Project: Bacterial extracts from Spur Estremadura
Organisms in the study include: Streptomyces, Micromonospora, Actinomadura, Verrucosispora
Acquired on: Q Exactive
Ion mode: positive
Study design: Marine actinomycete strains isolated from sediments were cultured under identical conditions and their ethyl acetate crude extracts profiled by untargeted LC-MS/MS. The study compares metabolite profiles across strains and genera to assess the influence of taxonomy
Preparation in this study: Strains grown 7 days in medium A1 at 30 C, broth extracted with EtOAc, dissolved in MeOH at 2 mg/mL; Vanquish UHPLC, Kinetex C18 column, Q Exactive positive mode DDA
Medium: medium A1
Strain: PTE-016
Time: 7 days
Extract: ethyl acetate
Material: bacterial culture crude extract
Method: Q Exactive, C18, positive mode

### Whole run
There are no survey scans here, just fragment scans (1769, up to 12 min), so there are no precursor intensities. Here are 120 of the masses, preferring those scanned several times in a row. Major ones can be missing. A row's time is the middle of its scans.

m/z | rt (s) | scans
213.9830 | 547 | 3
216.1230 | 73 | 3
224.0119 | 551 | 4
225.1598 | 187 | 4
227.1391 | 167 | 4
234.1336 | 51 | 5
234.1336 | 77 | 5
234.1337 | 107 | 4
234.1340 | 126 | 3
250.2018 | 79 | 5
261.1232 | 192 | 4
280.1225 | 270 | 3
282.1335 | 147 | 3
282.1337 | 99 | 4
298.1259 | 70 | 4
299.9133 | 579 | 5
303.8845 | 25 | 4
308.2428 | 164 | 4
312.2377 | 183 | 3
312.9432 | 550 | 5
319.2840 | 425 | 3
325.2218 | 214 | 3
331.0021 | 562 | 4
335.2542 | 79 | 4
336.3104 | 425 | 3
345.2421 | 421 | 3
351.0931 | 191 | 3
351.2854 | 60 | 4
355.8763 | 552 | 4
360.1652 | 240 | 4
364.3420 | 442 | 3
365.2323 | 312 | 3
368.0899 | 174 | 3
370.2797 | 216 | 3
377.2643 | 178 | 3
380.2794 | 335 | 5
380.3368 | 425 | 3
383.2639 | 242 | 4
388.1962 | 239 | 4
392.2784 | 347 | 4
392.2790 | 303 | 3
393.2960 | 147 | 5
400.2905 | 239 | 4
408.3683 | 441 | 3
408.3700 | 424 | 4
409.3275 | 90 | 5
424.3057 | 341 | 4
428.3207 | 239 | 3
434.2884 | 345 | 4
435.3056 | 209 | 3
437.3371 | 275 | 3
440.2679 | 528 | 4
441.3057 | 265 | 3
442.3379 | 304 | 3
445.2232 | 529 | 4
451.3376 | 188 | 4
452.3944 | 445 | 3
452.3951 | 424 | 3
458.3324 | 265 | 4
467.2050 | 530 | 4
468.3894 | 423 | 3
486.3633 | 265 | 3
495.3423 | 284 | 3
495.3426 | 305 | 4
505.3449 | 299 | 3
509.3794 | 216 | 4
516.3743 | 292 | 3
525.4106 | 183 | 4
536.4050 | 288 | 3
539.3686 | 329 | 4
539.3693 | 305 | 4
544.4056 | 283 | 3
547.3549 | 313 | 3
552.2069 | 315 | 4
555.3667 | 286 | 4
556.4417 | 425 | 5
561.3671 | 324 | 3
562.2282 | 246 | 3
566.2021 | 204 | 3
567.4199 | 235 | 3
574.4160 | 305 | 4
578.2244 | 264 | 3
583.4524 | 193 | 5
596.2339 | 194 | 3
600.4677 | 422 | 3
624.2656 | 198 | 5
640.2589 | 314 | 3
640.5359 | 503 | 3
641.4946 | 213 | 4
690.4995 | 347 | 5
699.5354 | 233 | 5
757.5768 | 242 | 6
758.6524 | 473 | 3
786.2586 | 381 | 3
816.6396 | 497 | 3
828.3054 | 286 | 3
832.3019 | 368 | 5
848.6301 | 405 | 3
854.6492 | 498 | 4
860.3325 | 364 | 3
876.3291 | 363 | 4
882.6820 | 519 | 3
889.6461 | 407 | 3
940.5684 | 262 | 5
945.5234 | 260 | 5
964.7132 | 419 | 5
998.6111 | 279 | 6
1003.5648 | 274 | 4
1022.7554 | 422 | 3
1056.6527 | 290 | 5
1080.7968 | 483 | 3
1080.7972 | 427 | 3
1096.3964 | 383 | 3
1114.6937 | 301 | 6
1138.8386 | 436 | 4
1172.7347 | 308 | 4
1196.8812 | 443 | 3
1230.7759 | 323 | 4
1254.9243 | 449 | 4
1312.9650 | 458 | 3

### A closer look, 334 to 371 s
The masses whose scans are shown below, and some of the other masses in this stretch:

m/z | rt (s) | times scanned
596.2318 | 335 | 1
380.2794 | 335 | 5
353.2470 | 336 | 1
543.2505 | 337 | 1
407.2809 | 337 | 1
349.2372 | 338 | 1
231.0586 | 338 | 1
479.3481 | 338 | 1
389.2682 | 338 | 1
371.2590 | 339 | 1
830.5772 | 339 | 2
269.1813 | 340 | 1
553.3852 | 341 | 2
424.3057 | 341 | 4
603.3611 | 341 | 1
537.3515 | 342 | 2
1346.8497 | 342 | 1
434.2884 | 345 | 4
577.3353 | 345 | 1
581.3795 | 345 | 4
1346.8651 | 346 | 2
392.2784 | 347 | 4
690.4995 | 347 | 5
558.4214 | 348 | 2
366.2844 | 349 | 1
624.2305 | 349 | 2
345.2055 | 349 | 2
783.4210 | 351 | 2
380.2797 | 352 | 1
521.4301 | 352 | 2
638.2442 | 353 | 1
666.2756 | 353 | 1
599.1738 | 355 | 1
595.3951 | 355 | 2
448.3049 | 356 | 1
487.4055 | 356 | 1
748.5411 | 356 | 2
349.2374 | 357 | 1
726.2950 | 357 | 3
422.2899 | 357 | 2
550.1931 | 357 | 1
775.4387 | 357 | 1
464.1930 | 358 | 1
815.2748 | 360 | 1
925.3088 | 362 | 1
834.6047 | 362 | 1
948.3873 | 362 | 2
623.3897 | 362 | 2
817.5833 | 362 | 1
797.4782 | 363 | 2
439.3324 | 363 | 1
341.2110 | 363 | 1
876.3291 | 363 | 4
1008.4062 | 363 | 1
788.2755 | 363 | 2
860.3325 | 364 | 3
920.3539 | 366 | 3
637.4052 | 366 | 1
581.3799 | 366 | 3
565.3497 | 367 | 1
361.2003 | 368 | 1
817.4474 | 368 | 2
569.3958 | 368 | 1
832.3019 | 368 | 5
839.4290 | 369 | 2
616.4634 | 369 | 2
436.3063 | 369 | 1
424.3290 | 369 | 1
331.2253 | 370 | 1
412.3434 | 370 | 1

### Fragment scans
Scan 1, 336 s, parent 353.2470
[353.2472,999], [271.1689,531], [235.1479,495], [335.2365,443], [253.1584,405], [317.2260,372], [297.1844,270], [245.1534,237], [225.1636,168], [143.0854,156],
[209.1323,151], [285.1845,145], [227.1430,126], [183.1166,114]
The ion is C24H33O2+. Estimated probability 0.99. Likely class: Steroids and steroid derivatives.
Annotated peaks: 143.0854 C11H11+; 183.1166 C14H15+ (loss of C10H18O2); 209.1323 C16H17+ (loss of C8H16O2); 225.1636 C17H21+ (loss of C7H12O2); 227.1430 C16H19O+ (loss of C8H14O); 235.1479 C18H19+ (loss of C6H14O2); 245.1534 C16H21O2+ (loss of C8H12); 253.1584 C18H21O+ (loss of C6H12O); 271.1689 C18H23O2+ (loss of C6H10); 285.1845 C19H25O2+ (loss of C5H8); 297.1844 C20H25O2+ (loss of C4H8); 317.2260 C24H29+ (loss of 2 H2O); 335.2365 C24H31O+ (loss of H2O); 353.2472 C24H33O2+ precursor

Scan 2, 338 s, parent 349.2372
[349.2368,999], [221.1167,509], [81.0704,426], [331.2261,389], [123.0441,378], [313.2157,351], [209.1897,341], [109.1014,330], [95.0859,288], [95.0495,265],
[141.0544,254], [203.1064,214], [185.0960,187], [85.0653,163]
The ion is C21H33O4+. Estimated probability 1.00. Likely class: Prenol lipids.
Annotated peaks: 81.0704 C6H9+; 85.0653 C5H9O+; 95.0495 C6H7O+; 95.0859 C7H11+; 109.1014 C8H13+; 123.0441 C7H7O2+; 141.0544 C7H9O3+; 185.0960 C13H13O+; 203.1064 C13H15O2+ (loss of C8H18O2); 209.1897 C14H25O+ (loss of C7H8O3); 221.1167 C13H17O3+ (loss of C8H16O); 313.2157 C21H29O2+ (loss of 2 H2O); 331.2261 C21H31O3+ (loss of H2O); 349.2368 C21H33O4+ precursor

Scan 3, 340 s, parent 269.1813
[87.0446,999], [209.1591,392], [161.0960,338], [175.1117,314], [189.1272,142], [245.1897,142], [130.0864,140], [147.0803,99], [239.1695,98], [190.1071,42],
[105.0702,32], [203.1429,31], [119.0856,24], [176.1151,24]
Precursor loses C2H4O2 to 209.1591.

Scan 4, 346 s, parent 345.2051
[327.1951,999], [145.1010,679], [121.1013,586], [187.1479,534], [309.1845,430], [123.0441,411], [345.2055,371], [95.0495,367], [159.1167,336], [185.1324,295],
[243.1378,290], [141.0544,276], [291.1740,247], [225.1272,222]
The ion is C21H29O4+. Estimated probability 0.97.
Annotated peaks: 95.0495 C6H7O+; 121.1013 C9H13+; 123.0441 C7H7O2+; 141.0544 C7H9O3+; 145.1010 C11H13+; 159.1167 C12H15+ (loss of C9H14O4); 185.1324 C14H17+ (loss of C7H12O4); 187.1479 C14H19+ (loss of C7H10O4); 225.1272 C16H17O+ (loss of C5H12O3); 243.1378 C16H19O2+ (loss of C5H10O2); 291.1740 C21H23O+ (loss of 3 H2O); 309.1845 C21H25O2+ (loss of 2 H2O); 327.1951 C21H27O3+ (loss of H2O); 345.2055 C21H29O4+ precursor

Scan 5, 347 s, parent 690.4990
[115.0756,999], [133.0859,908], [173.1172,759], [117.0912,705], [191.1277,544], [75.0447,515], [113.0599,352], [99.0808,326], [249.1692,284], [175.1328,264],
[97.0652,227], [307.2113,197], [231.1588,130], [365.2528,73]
Likely formula C33H68O13 ([M+NH4]+, ion C33H72NO13+). Estimated probability 0.84.
Annotated peaks: 75.0447 C3H7O2+; 97.0652 C6H9O+; 99.0808 C6H11O+; 113.0599 C6H9O2+; 115.0756 C6H11O2+; 117.0912 C6H13O2+; 133.0859 C6H13O3+; 173.1172 C9H17O3+; 175.1328 C9H19O3+; 191.1277 C9H19O4+; 231.1588 C12H23O4+; 249.1692 C12H25O5+; 307.2113 C15H31O6+; 365.2528 C18H37O7+

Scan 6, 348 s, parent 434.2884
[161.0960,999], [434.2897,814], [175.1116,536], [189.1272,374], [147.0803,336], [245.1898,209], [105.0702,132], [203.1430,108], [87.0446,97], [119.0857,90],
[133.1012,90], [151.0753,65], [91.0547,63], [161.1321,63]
Small ions: 161.1321 C12H17+, 133.1012 C10H13+, 119.0857 C9H11+, 105.0702 C8H9+, 91.0547 C7H7+, 87.0446 C4H7O2+. Tentative formulas, best first: C25H40NO5+, score 0.48. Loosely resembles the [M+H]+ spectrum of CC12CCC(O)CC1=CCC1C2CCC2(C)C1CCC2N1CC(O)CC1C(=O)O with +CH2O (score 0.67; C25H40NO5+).

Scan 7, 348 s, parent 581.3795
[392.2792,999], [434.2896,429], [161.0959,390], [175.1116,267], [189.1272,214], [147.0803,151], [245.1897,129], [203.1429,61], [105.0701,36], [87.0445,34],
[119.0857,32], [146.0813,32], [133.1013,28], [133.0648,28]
Tentative formulas, best first: C31H53N2O8+, score 0.70. Assuming C31H53N2O8+: assigned product ions: 434.2896 C25H40NO5+, 392.2792 C23H38NO4+, 245.1897 C17H25O+, 203.1429 C14H19O+, 189.1272 C13H17O+, 175.1116 C12H15O+, 161.0959 C11H13O+, 147.0803 C10H11O+.

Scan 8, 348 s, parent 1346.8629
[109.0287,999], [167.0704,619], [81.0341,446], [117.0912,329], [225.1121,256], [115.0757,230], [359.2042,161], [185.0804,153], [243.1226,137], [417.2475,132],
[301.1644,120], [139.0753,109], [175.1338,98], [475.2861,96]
Small ions: 167.0704 C9H11O3+, 117.0912 C6H13O2+, 115.0757 C6H11O2+, 109.0287 C6H5O2+, 81.0341 C5H5O+.

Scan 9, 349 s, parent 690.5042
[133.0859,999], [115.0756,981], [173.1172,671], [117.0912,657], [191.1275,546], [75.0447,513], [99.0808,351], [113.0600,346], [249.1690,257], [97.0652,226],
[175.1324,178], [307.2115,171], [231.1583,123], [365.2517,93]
Small ions: 173.1172 C9H17O3+, 133.0859 C6H13O3+, 117.0912 C6H13O2+, 115.0756 C6H11O2+, 113.0600 C6H9O2+, 99.0808 C6H11O+, 97.0652 C6H9O+. Possible markers: 133.0859 (polyethylene glycol unit). Tentative formulas, best first: C37H73NO8P+, score 0.24.

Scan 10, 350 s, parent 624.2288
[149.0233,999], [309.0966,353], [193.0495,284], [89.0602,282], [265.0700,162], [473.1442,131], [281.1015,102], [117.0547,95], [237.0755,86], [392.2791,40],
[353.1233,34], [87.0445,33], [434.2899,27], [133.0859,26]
Likely formula C29H34O14 ([M+NH4]+, ion C29H38NO14+). Estimated probability 0.77.
Annotated peaks: 89.0602 C4H9O2+; 117.0547 C5H9O3+; 149.0233 C8H5O3+; 193.0495 C10H9O4+; 237.0755 C12H13O5+; 265.0700 C13H13O6+; 281.1015 C14H17O6+; 309.0966 C15H17O7+; 473.1442 C24H25O10+ (loss of C5H13NO4)

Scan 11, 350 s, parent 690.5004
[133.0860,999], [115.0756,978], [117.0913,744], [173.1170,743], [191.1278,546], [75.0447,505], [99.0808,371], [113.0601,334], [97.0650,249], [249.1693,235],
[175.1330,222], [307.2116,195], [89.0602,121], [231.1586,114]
Likely formula C33H68O13 ([M+NH4]+, ion C33H72NO13+). Estimated probability 0.84.
Annotated peaks: 75.0447 C3H7O2+; 89.0602 C4H9O2+; 97.0650 C6H9O+; 99.0808 C6H11O+; 113.0601 C6H9O2+; 115.0756 C6H11O2+; 117.0913 C6H13O2+; 133.0860 C6H13O3+; 173.1170 C9H17O3+; 175.1330 C9H19O3+; 191.1278 C9H19O4+; 231.1586 C12H23O4+; 249.1693 C12H25O5+; 307.2116 C15H31O6+

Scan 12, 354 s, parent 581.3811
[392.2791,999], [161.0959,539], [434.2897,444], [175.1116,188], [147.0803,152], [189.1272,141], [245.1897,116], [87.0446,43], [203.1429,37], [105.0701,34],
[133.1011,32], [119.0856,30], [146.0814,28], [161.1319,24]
Tentative formulas, best first: C31H53N2O8+, score 0.10.

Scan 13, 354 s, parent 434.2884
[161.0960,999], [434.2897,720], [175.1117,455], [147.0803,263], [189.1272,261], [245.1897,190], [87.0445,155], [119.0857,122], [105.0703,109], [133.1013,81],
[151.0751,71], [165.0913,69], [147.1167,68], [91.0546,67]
Small ions: 165.0913 C10H13O2+, 147.1167 C11H15+, 133.1013 C10H13+, 119.0857 C9H11+, 105.0703 C8H9+, 91.0546 C7H7+, 87.0445 C4H7O2+. Tentative formulas, best first: C25H40NO5+, score 0.48. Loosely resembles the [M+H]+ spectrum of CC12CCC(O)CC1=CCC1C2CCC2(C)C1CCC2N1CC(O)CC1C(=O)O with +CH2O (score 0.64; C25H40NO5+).

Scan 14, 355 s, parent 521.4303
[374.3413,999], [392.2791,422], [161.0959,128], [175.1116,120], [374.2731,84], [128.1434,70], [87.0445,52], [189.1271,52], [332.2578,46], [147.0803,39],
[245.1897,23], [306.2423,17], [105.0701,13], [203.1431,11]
Ion formula probably C31H57N2O4+. Estimated probability 0.53.
Annotated peaks: 87.0445 C4H7O2+; 128.1434 C8H18N+; 161.0959 C11H13O+; 175.1116 C12H15O+; 189.1271 C13H17O+; 332.2578 C21H34NO2+ (loss of C10H23NO2); 374.3413 C25H44NO+ (loss of C6H13NO3); 392.2791 C23H38NO4+ (loss of C8H19N)

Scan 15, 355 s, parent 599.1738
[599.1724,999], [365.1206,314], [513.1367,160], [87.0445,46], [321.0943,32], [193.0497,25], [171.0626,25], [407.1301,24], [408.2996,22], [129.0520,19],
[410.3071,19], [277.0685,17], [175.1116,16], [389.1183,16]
Likely formula C28H32O13 ([M+Na]+, ion C28H32NaO13+). Estimated probability 0.97. Likely class: Carboxylic acids and derivatives.
Chance of each structure for C28H32O13 [M+Na]+: 14% CC(=O)OCCOC(=O)c1ccccc1C(=O)OCCOCCOC(=O)c1ccccc1C(=O)OCCOCCO (in silico); 86% something else
Annotated peaks: 87.0445 C4H7O2+; 129.0520 C4H10NaO3+; 171.0626 C6H12NaO4+; 175.1116 C12H15O+; 193.0497 C10H9O4+; 277.0685 C12H14NaO6+; 321.0943 C14H18NaO7+; 365.1206 C16H22NaO8+; 407.1301 C18H24NaO9+ (loss of C10H8O4); 513.1367 C24H26NaO11+ (loss of C4H6O2); 599.1724 C28H32NaO13+ precursor

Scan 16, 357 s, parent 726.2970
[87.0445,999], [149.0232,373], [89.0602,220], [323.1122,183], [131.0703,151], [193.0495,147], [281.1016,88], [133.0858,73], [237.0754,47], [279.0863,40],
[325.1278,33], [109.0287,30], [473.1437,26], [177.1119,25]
Ion formula probably C34H48NO16+. Estimated probability 0.53.
Annotated peaks: 87.0445 C4H7O2+; 89.0602 C4H9O2+; 131.0703 C6H11O3+; 133.0858 C6H13O3+; 149.0232 C8H5O3+; 193.0495 C10H9O4+; 237.0754 C12H13O5+; 281.1016 C14H17O6+; 323.1122 C16H19O7+

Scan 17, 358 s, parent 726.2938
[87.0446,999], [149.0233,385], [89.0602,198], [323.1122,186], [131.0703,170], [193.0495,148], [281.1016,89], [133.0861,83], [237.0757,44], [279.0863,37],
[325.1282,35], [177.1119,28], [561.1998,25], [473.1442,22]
Ion formula probably C34H48NO16+. Estimated probability 0.53.
Annotated peaks: 87.0446 C4H7O2+; 89.0602 C4H9O2+; 131.0703 C6H11O3+; 133.0861 C6H13O3+; 149.0233 C8H5O3+; 193.0495 C10H9O4+; 237.0757 C12H13O5+; 281.1016 C14H17O6+; 323.1122 C16H19O7+

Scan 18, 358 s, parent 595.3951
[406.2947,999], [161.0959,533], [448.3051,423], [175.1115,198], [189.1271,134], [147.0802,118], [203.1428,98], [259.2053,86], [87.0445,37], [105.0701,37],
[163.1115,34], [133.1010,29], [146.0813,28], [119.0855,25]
Tentative formulas, best first: C32H55N2O8+, score 0.72. Assuming C32H55N2O8+: assigned product ions: 448.3051 C26H42NO5+, 406.2947 C24H40NO4+, 259.2053 C18H27O+, 203.1428 C14H19O+, 189.1271 C13H17O+, 175.1115 C12H15O+, 161.0959 C11H13O+, 147.0802 C10H11O+.

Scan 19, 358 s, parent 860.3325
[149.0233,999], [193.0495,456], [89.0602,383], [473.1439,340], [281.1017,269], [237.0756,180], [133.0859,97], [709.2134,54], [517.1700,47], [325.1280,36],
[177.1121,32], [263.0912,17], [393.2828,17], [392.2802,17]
Ion formula probably C42H54NO18+. Estimated probability 0.53.
Annotated peaks: 89.0602 C4H9O2+; 133.0859 C6H13O3+; 149.0233 C8H5O3+; 193.0495 C10H9O4+; 237.0756 C12H13O5+; 281.1017 C14H17O6+; 473.1439 C24H25O10+; 517.1700 C26H29O11+

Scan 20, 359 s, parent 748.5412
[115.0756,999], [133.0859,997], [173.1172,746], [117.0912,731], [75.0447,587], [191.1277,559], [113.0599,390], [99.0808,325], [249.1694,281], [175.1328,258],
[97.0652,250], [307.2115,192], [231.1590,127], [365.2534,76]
Likely formula C36H74O14 ([M+NH4]+, ion C36H78NO14+). Estimated probability 0.80.
Annotated peaks: 75.0447 C3H7O2+; 97.0652 C6H9O+; 99.0808 C6H11O+; 113.0599 C6H9O2+; 115.0756 C6H11O2+; 117.0912 C6H13O2+; 133.0859 C6H13O3+; 173.1172 C9H17O3+; 175.1328 C9H19O3+; 191.1277 C9H19O4+; 231.1590 C12H23O4+; 249.1694 C12H25O5+; 307.2115 C15H31O6+; 365.2534 C18H37O7+

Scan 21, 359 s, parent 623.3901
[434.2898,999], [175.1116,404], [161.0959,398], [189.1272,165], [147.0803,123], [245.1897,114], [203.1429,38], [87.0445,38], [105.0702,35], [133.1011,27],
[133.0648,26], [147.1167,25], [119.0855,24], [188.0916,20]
Tentative formulas, best first: C33H55N2O9+, score 0.58. Assuming C33H55N2O9+: fragment formulas: 434.2898 C25H40NO5+, 245.1897 C17H25O+, 189.1272 C13H17O+, 175.1116 C12H15O+, 161.0959 C11H13O+, 147.0803 C10H11O+.

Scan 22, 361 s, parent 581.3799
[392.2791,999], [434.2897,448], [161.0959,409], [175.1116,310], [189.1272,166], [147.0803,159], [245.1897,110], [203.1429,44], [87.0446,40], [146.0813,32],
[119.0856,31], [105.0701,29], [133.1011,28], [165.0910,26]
Tentative formulas, best first: C31H53N2O8+, score 0.62. Assuming C31H53N2O8+: fragments: 434.2897 C25H40NO5+, 392.2791 C23H38NO4+, 245.1897 C17H25O+, 203.1429 C14H19O+, 189.1272 C13H17O+, 175.1116 C12H15O+, 161.0959 C11H13O+, 147.0803 C10H11O+, 87.0446 C4H7O2+.

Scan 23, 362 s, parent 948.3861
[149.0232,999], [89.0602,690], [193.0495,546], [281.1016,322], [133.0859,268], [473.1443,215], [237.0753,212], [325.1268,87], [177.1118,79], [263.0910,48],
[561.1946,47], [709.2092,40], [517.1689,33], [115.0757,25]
Ion formula probably C46H62NO20+. Estimated probability 0.69.
Annotated peaks: 89.0602 C4H9O2+; 133.0859 C6H13O3+; 149.0232 C8H5O3+; 177.1118 C8H17O4+; 193.0495 C10H9O4+; 237.0753 C12H13O5+; 263.0910 C14H15O5+; 281.1016 C14H17O6+; 473.1443 C24H25O10+

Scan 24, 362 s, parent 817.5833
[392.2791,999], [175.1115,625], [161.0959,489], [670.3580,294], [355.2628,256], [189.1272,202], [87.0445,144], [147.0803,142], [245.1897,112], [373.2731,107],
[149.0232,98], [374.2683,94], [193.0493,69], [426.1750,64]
Ion formula probably C48H81O10+. This scan alone may not settle the call. Estimated probability 0.85.
Annotated peaks: 87.0445 C4H7O2+; 147.0803 C10H11O+; 149.0232 C8H5O3+; 161.0959 C11H13O+; 175.1115 C12H15O+; 189.1272 C13H17O+; 193.0493 C10H9O4+; 245.1897 C17H25O+; 355.2628 C24H35O2+; 373.2731 C24H37O3+

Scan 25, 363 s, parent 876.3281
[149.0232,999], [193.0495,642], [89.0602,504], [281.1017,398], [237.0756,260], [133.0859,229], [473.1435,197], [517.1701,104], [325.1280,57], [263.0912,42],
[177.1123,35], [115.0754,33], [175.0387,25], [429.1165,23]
Likely formula C42H50O19 ([M+NH4]+, ion C42H54NO19+). Estimated probability 0.80.
Chance of each structure for C42H50O19 [M+NH4]+: 15% O=C(OCCOCCO)c1ccccc1C(=O)OCCOCCOC(=O)c1ccccc1C(=O)OCCOCCOC(=O)c1ccccc1C(=O)OCCOCCOCCO (in silico); 85% something else
Annotated peaks: 89.0602 C4H9O2+; 133.0859 C6H13O3+; 149.0232 C8H5O3+; 193.0495 C10H9O4+; 237.0756 C12H13O5+; 263.0912 C14H15O5+; 281.1017 C14H17O6+; 325.1280 C16H21O7+; 473.1435 C24H25O10+; 517.1701 C26H29O11+

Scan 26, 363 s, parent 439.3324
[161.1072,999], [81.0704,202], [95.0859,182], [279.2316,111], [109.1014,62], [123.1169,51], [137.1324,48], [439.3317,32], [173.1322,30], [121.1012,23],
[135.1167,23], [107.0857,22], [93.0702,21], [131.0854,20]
Ion formula probably C28H43N2O2+. Estimated probability 0.50.
Annotated peaks: 81.0704 C6H9+; 95.0859 C7H11+; 109.1014 C8H13+; 123.1169 C9H15+; 137.1324 C10H17+; 161.1072 C10H13N2+; 279.2316 C18H31O2+ (loss of C10H12N2); 439.3317 C28H43N2O2+ precursor

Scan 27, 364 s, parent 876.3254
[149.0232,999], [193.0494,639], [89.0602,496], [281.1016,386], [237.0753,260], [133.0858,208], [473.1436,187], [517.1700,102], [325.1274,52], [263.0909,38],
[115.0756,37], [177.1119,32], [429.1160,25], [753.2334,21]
Likely formula C42H50O19 ([M+NH4]+, ion C42H54NO19+). Estimated probability 0.80.
Chance of each structure for C42H50O19 [M+NH4]+: 15% O=C(OCCOCCO)c1ccccc1C(=O)OCCOCCOC(=O)c1ccccc1C(=O)OCCOCCOC(=O)c1ccccc1C(=O)OCCOCCOCCO (in silico); 85% something else
Annotated peaks: 89.0602 C4H9O2+; 133.0858 C6H13O3+; 149.0232 C8H5O3+; 193.0494 C10H9O4+; 237.0753 C12H13O5+; 281.1016 C14H17O6+; 325.1274 C16H21O7+; 473.1436 C24H25O10+; 517.1700 C26H29O11+

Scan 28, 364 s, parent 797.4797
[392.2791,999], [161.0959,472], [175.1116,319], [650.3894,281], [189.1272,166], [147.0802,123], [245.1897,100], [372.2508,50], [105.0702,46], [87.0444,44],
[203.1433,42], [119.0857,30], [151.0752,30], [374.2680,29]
Tentatively Factumycin, CC=CC=CC1OC(O)(C(CC)C(=O)NCC=CC=C(C)C(OC)C(C)C(O)C(O)C=CC=CC=CC=C(C)C(=O)c2c(O)ccn(C)c2=O)CC(O)C1(C)C or a related isomer (C44H62N2O10, [M+NH4]+). What was isolated is the M+1 isotope of that ion. Estimated probability 0.56.

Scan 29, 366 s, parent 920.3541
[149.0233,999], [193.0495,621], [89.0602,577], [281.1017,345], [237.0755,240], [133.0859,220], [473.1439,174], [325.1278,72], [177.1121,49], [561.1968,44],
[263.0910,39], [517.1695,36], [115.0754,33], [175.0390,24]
Likely formula C44H54O20 ([M+NH4]+, ion C44H58NO20+). Estimated probability 0.74. Likely class: Benzene and substituted derivatives.
Annotated peaks: 89.0602 C4H9O2+; 133.0859 C6H13O3+; 149.0233 C8H5O3+; 177.1121 C8H17O4+; 193.0495 C10H9O4+; 237.0755 C12H13O5+; 281.1017 C14H17O6+; 325.1278 C16H21O7+; 473.1439 C24H25O10+; 561.1968 C28H33O12+

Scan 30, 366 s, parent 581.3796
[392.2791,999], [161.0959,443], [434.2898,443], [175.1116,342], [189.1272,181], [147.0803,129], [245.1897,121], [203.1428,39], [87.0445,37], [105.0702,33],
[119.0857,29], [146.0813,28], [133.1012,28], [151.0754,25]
Tentative formulas, best first: C31H53N2O8+, score 0.72. Assuming C31H53N2O8+: fragments: 434.2898 C25H40NO5+, 392.2791 C23H38NO4+, 245.1897 C17H25O+, 189.1272 C13H17O+, 175.1116 C12H15O+, 161.0959 C11H13O+, 147.0803 C10H11O+.

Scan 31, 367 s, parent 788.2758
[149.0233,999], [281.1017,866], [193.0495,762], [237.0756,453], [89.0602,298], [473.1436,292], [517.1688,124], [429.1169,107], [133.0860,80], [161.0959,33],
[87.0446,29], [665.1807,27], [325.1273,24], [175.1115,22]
Likely formula C38H42O17 ([M+NH4]+, ion C38H46NO17+). Estimated probability 0.84.
Annotated peaks: 89.0602 C4H9O2+; 133.0860 C6H13O3+; 149.0233 C8H5O3+; 193.0495 C10H9O4+; 237.0756 C12H13O5+; 281.1017 C14H17O6+; 429.1169 C22H21O9+; 473.1436 C24H25O10+; 517.1688 C26H29O11+

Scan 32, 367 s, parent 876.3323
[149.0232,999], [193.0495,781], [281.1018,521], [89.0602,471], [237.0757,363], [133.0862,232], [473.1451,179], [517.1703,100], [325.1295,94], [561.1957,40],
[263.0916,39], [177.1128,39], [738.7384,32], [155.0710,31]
Likely formula C42H50O19 ([M+NH4]+, ion C42H54NO19+). Estimated probability 0.80.
Chance of each structure for C42H50O19 [M+NH4]+: 15% O=C(OCCOCCO)c1ccccc1C(=O)OCCOCCOC(=O)c1ccccc1C(=O)OCCOCCOC(=O)c1ccccc1C(=O)OCCOCCOCCO (in silico); 85% something else
Annotated peaks: 89.0602 C4H9O2+; 133.0862 C6H13O3+; 149.0232 C8H5O3+; 193.0495 C10H9O4+; 237.0757 C12H13O5+; 281.1018 C14H17O6+; 473.1451 C24H25O10+; 517.1703 C26H29O11+; 561.1957 C28H33O12+

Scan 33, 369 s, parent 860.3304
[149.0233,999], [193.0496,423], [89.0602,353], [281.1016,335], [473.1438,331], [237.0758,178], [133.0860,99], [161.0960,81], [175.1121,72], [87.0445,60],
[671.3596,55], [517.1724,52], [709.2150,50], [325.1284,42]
Ion formula probably C42H54NO18+. Estimated probability 0.53.
Annotated peaks: 87.0445 C4H7O2+; 89.0602 C4H9O2+; 133.0860 C6H13O3+; 149.0233 C8H5O3+; 161.0960 C11H13O+; 175.1121 C12H15O+; 193.0496 C10H9O4+; 237.0758 C12H13O5+; 281.1016 C14H17O6+; 325.1284 C16H21O7+; 473.1438 C24H25O10+

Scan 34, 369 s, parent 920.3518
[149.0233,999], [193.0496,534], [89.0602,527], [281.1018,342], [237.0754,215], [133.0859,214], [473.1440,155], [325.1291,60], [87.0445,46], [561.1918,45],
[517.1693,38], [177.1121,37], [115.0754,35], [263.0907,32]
Likely formula C44H54O20 ([M+NH4]+, ion C44H58NO20+). Estimated probability 0.74. Likely class: Benzene and substituted derivatives.
Annotated peaks: 87.0445 C4H7O2+; 89.0602 C4H9O2+; 133.0859 C6H13O3+; 149.0233 C8H5O3+; 193.0496 C10H9O4+; 237.0754 C12H13O5+; 281.1018 C14H17O6+; 325.1291 C16H21O7+; 473.1440 C24H25O10+

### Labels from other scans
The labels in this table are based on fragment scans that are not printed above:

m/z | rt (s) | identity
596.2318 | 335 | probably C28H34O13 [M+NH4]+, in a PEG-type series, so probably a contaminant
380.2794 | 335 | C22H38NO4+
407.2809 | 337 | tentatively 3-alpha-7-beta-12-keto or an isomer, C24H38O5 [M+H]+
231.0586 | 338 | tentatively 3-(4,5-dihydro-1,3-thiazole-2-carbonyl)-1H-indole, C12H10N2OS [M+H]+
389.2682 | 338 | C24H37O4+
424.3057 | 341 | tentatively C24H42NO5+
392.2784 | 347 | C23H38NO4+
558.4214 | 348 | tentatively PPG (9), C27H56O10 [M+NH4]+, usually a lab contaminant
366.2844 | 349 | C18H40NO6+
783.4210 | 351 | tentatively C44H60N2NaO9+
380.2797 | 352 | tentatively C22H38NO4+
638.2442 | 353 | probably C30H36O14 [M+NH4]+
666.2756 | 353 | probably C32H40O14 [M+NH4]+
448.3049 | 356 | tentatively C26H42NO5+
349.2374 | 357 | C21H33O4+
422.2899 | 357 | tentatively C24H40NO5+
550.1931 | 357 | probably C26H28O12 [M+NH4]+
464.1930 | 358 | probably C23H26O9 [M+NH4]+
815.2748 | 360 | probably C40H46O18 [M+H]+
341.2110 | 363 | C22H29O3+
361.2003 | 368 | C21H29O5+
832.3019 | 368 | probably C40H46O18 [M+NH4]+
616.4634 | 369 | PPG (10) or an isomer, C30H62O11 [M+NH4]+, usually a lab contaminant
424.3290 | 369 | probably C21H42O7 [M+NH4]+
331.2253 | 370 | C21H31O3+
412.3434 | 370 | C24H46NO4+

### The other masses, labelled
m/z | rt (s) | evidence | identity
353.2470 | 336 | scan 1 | C24H33O2+
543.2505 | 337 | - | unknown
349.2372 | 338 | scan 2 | C21H33O4+
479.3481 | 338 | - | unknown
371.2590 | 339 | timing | probably [M+H-2H2O]+ of the molecule that gives 407.2809 (tentatively 3-alpha-7-beta-12-keto or an isomer)
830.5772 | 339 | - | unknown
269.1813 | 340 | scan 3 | unknown
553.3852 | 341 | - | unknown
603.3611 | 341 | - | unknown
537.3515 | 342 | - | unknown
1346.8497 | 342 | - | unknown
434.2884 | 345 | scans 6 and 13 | unknown
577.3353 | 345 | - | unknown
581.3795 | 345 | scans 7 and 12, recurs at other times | unknown (perhaps background, or a peak's tail)
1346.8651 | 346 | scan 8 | unknown
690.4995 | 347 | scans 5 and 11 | probably C33H68O13 [M+NH4]+
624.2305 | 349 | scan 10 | probably C29H34O14 [M+NH4]+
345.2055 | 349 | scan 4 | C21H29O4+
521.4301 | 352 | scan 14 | tentatively C31H57N2O4+
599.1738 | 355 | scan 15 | probably C28H32O13 [M+Na]+
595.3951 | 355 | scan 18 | unknown
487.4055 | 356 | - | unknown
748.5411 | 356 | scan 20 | probably C36H74O14 [M+NH4]+
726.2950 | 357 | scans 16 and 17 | tentatively C34H48NO16+
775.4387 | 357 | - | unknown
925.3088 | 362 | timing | probably [M+Na]+ of the molecule that gives 920.3539 (C44H54O20)
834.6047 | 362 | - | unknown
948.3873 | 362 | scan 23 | tentatively C46H62NO20+
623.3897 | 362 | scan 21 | unknown
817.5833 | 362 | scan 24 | tentatively C48H81O10+
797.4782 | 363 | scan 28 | perhaps an isotope peak of C44H66N3O10+
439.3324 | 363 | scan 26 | tentatively C28H43N2O2+
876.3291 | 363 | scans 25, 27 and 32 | probably C42H50O19 [M+NH4]+
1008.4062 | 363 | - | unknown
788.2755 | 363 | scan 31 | probably C38H42O17 [M+NH4]+
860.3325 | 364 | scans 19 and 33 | tentatively C42H54NO18+
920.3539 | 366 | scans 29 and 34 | probably C44H54O20 [M+NH4]+
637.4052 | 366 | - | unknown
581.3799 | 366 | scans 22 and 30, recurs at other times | unknown (perhaps background, or a peak's tail)
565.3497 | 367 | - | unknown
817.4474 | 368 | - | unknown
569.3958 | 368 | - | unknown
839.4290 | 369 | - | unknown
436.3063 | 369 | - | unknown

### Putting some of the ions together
- At 337 s, 2 masses probably come from one molecule, tentatively 3-alpha-7-beta-12-keto or an isomer (C24H38O5): 407.2809 [M+H]+ and 371.2590 [M+H-2H2O]+.
- At 366 s, 2 masses probably come from one molecule, C44H54O20: 920.3539 [M+NH4]+ and 925.3088 [M+Na]+.